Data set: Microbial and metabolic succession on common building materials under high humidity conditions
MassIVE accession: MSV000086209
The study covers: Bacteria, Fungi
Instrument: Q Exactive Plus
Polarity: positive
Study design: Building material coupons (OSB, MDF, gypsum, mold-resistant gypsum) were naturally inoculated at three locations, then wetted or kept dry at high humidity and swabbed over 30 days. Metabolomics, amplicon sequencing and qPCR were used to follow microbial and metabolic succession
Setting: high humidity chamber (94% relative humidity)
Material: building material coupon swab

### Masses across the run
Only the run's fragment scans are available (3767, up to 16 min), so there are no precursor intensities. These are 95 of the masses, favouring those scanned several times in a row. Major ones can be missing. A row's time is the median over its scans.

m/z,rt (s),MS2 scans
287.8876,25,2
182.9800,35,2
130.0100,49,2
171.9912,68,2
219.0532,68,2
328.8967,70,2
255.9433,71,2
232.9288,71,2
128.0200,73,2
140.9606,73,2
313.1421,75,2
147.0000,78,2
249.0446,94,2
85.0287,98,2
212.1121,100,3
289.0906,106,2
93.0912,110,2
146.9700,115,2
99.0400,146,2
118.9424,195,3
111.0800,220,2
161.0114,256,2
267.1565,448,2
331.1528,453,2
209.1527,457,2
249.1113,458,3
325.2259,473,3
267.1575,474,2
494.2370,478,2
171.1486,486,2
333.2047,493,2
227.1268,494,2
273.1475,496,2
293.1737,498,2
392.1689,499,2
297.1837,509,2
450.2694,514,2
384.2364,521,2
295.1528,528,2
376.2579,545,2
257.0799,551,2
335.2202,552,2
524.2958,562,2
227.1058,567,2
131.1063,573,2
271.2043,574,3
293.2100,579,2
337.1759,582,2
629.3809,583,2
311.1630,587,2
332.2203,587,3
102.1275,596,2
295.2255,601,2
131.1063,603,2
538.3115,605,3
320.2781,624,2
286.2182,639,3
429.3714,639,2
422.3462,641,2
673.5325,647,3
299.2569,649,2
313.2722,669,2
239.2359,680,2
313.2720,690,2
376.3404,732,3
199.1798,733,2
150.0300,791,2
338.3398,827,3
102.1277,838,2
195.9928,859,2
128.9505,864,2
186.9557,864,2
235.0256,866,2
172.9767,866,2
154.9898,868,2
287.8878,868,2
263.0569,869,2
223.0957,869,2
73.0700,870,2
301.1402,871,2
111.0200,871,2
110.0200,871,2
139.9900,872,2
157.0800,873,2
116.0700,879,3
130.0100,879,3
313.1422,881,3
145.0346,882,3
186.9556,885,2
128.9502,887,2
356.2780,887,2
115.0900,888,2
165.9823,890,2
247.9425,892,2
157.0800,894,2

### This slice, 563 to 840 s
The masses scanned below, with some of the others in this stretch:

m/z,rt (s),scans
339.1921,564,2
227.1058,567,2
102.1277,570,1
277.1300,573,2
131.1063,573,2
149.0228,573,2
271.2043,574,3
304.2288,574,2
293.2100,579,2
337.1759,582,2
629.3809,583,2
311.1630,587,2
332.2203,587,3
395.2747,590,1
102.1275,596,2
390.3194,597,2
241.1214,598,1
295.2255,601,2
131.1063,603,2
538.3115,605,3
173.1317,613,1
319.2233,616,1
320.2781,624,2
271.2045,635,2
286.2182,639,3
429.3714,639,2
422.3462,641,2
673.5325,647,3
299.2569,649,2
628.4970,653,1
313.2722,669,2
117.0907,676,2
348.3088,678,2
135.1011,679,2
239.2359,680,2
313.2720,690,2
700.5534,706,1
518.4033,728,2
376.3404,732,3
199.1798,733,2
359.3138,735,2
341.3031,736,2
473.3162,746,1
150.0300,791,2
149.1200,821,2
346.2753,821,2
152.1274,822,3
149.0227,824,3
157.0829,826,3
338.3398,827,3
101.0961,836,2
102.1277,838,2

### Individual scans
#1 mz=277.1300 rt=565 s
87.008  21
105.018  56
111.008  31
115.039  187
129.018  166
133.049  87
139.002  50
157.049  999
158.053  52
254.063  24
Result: Fragments with one fitting formula: 115.039 C5H7O3+. No confident formula. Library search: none.

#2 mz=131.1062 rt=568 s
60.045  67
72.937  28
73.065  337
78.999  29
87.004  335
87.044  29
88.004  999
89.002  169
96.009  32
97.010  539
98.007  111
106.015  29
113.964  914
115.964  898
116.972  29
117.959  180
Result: Ion C7H15O2+, likely [M+H]+ of C7H14O2; structure open. Much of the strong signal is not assigned to this ion.

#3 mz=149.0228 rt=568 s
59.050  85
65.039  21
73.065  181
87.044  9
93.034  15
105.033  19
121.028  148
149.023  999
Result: Ion formula C8H5O3+; adduct and structure open.

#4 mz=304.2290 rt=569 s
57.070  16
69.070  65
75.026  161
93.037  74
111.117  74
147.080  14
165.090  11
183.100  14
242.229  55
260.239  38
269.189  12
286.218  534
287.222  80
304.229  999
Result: Precursor loses H2O to 286.218. Ranked ion formulas (unconfirmed): C16H34NO2S+ 0.51. The first would be C16H33NO2S as [M+H]+. Under C16H34NO2S+: fragment formulas: 286.218 C16H32NOS+, 111.117 C8H15+, 93.037 C3H9OS+, 75.026 C3H7S+, 69.070 C5H9+. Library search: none.

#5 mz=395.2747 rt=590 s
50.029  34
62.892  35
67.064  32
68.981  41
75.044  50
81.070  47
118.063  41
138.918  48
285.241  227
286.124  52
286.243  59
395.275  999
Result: Ion C21H40NaO5+, likely [M+Na]+ of C21H40O5; structure open. This ion alone may not settle the call. Confidence 0.92.
Annotated peaks:
  395.275 = C21H40NaO5+ precursor
  285.241 = C17H33O3+
  81.070 = C6H9+
  75.044 = C3H7O2+

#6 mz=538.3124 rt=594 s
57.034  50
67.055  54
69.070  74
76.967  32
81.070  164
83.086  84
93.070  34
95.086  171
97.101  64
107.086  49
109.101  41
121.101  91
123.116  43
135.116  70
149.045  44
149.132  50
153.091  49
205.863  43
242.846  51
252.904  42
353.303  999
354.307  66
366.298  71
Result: Ion formula C25H49NO9P+; adduct and structure open. Confidence 0.97. Class: Glycerophospholipids.
Annotated peaks:
  366.298 = C22H40NO3+
  353.303 = C22H41O3+
  153.091 = C9H13O2+
  149.132 = C11H17+
  135.116 = C10H15+
  123.116 = C9H15+
  121.101 = C9H13+
  109.101 = C8H13+
  107.086 = C8H11+
  97.101 = C7H13+
  95.086 = C7H11+
  83.086 = C6H11+
  81.070 = C6H9+
  69.070 = C5H9+
  67.055 = C5H7+
  57.034 = C3H5O+

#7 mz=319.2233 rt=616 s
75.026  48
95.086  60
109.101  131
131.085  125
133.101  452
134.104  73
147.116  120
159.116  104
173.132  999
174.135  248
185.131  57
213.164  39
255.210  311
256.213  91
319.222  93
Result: Ion formula C18H32NaO3+; adduct and structure open. This ion alone may not settle the call. Confidence 0.96.
Annotated peaks:
  319.222 = C18H32NaO3+ precursor
  173.132 = C13H17+
  159.116 = C12H15+
  147.116 = C11H15+
  133.101 = C10H13+
  131.085 = C10H11+
  109.101 = C8H13+
  95.086 = C7H11+

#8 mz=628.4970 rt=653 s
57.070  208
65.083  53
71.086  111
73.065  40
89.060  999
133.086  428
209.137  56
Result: Ion C32H70NO10+, likely [M+NH4]+ of C32H66O10; structure open. Confidence 0.93.
Candidates for C32H66O10 [M+NH4]+, with the chance of each:
  CCCCCCCCCCCCCCOCCOCCOCCOCCOCCOCCOCCOCCOCCO, p=0.50
  none of these, p=0.50
Annotated peaks:
  209.137 = C9H21O5+
  133.086 = C6H13O3+
  89.060 = C4H9O2+
  71.086 = C5H11+
  57.070 = C4H9+

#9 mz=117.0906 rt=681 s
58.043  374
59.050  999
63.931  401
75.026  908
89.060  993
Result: Ion formula C6H13O2+; adduct and structure open. May be an in-source fragment. Confidence 1.00.
Annotated peaks:
  89.060 = C4H9O2+ (loss of C2H4)
  59.050 = C3H7O+ (loss of C3H6O)

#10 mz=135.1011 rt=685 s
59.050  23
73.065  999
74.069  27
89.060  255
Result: Ion formula C6H15O3+; adduct and structure open. Confidence 1.00.
Annotated peaks:
  89.060 = C4H9O2+ (loss of C2H6O)
  73.065 = C4H9O+ (loss of C2H6O2)

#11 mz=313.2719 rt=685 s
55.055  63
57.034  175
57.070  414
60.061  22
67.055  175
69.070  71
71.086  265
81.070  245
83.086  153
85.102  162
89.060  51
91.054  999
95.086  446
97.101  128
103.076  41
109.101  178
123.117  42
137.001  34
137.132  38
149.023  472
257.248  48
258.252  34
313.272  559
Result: Ion formula C19H37O3+; adduct and structure open. Confidence 1.00.
Annotated peaks:
  313.272 = C19H37O3+ precursor
  257.248 = C16H33O2+ (loss of C3H4O)
  123.117 = C9H15+
  109.101 = C8H13+
  103.076 = C5H11O2+
  97.101 = C7H13+
  95.086 = C7H11+
  91.054 = C7H7+
  85.102 = C6H13+
  83.086 = C6H11+
  81.070 = C6H9+
  71.086 = C5H11+
  69.070 = C5H9+
  67.055 = C5H7+
  57.070 = C4H9+
  57.034 = C3H5O+
  55.055 = C4H7+

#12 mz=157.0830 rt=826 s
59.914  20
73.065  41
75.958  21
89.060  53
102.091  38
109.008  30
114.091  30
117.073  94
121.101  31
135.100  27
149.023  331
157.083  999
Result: Ion formula C6H14NaO3+; adduct and structure open. This ion alone may not settle the call.

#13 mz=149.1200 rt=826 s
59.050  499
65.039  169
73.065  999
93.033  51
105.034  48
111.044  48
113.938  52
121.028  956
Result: No confident formula. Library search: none.

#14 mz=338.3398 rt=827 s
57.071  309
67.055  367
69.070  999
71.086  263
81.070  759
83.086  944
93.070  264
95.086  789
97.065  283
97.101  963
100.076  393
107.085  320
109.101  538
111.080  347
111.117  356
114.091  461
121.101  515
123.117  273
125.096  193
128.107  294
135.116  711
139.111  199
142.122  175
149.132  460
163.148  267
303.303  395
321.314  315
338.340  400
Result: Ion C22H44NO+, likely [M+H]+ of C22H43NO; structure open. Confidence 0.96. Class: Fatty Acyls.
Annotated peaks:
  338.340 = C22H44NO+ precursor
  321.314 = C22H41O+ (loss of NH3)
  303.303 = C22H39+ (loss of H2O + NH3)
  163.148 = C12H19+
  149.132 = C11H17+
  142.122 = C8H16NO+
  139.111 = C9H15O+
  135.116 = C10H15+
  128.107 = C7H14NO+
  125.096 = C8H13O+
  123.117 = C9H15+
  121.101 = C9H13+
  114.091 = C6H12NO+
  111.117 = C8H15+
  111.080 = C7H11O+
  109.101 = C8H13+
  107.085 = C8H11+
  100.076 = C5H10NO+
  97.101 = C7H13+
  97.065 = C6H9O+
  95.086 = C7H11+
  93.070 = C7H9+
  83.086 = C6H11+
  81.070 = C6H9+
  71.086 = C5H11+
  69.070 = C5H9+
  67.055 = C5H7+
  57.071 = C4H9+

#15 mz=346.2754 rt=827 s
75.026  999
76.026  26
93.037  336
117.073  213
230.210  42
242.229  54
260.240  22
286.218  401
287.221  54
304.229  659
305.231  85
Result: Precursor loses C3H6 to 304.229. Ranked ion formulas (unconfirmed): C19H40NO2S+ 0.11. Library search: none.

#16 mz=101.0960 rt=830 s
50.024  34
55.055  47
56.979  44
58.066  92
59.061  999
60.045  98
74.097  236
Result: Tentative composition C6H13O+. This scan alone may not settle the call. Much of the strong signal is not assigned to this ion.

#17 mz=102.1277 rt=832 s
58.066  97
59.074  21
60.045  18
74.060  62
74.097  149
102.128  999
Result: Ion C6H16N+, likely [M+H]+ of C6H15N; structure open. Confidence 0.87. Class: Organonitrogen compounds.
Candidates for C6H15N [M+H]+, with the chance of each:
  Triethylamine, CCN(CC)CC, p=0.43
  none of these, p=0.57
Annotated peaks:
  102.128 = C6H16N+ precursor
  74.097 = C4H12N+ (loss of C2H4)
  58.066 = C3H8N+ (loss of C3H8)

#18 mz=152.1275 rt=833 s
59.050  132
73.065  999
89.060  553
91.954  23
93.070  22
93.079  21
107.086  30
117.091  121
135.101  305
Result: [M+NH4]+ of C6H14O3, probably 2-(2-Ethoxyethoxy)ethanol, CCOCCOCCO. Confidence 0.81. Class: Organooxygen compounds.
Candidates for C6H14O3 [M+NH4]+, with the chance of each:
  2-(2-Ethoxyethoxy)ethanol, CCOCCOCCO, p=0.81
  none of these, p=0.19
Annotated peaks:
  135.101 = C6H15O3+ (loss of NH3)
  117.091 = C6H13O2+ (loss of H2O + NH3)
  89.060 = C4H9O2+
  73.065 = C4H9O+ (piece *CCOCC)
  59.050 = C3H7O+

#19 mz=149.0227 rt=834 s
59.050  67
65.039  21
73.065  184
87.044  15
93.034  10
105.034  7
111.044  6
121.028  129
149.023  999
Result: Ion formula C8H5O3+; adduct and structure open.

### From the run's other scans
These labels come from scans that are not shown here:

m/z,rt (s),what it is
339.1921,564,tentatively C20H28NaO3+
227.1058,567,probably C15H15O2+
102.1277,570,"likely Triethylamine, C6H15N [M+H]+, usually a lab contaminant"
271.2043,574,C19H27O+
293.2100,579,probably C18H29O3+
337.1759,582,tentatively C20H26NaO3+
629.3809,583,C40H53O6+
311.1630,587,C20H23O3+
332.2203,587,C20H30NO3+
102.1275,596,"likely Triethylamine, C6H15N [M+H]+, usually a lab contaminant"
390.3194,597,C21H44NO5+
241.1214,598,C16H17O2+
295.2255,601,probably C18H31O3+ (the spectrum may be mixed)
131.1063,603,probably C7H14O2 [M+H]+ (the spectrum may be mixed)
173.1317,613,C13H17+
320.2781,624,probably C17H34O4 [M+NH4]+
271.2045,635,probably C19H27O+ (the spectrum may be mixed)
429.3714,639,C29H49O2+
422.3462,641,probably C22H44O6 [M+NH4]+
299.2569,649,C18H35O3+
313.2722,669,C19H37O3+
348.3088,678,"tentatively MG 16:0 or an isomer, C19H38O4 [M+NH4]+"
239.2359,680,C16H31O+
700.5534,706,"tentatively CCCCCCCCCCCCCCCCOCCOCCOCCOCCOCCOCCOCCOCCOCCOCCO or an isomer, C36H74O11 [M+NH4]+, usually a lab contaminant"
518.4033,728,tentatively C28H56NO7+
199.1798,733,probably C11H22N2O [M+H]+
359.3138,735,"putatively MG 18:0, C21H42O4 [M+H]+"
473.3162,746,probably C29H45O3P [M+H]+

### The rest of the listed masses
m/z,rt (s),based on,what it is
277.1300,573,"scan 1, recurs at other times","no label (perhaps background, or a peak's tail)"
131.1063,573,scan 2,probably C7H14O2 [M+H]+ (the spectrum may be mixed)
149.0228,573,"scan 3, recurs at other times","probably C8H5O3+ (perhaps background, or a peak's tail)"
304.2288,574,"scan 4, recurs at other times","no label (perhaps background, or a peak's tail)"
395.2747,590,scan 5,probably C21H40O5 [M+Na]+
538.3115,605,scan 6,C25H49NO9P+
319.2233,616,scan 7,probably C18H32NaO3+
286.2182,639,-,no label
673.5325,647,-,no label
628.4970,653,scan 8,probably C32H66O10 [M+NH4]+
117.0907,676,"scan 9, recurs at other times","C6H13O2+ (perhaps background, or a peak's tail)"
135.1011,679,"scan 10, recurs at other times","C6H15O3+ (perhaps background, or a peak's tail)"
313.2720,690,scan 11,C19H37O3+
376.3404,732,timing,probably [M+NH4]+ of the molecule that gives 359.3138 (putatively MG 18:0)
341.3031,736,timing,probably [M+H-H2O]+ of the molecule that gives 359.3138 (putatively MG 18:0)
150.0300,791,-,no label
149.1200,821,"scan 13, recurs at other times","no label (perhaps background, or a peak's tail)"
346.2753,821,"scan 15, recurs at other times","no label (perhaps background, or a peak's tail)"
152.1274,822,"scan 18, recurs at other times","likely 2-(2-Ethoxyethoxy)ethanol, C6H14O3 [M+NH4]+, usually a lab contaminant (perhaps background, or a peak's tail)"
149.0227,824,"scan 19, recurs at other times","probably C8H5O3+ (perhaps background, or a peak's tail)"
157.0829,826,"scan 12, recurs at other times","probably C6H14NaO3+ (perhaps background, or a peak's tail)"
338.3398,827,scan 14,probably C22H43NO [M+H]+
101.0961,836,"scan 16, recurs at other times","tentatively C6H13O+ (the spectrum may be mixed) (perhaps background, or a peak's tail)"
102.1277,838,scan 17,probably C6H15N [M+H]+

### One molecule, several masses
- At 735 s, 3 masses probably come from one molecule, putatively MG 18:0 (C21H42O4): 359.3138 [M+H]+, 376.3404 [M+NH4]+ and 341.3031 [M+H-H2O]+.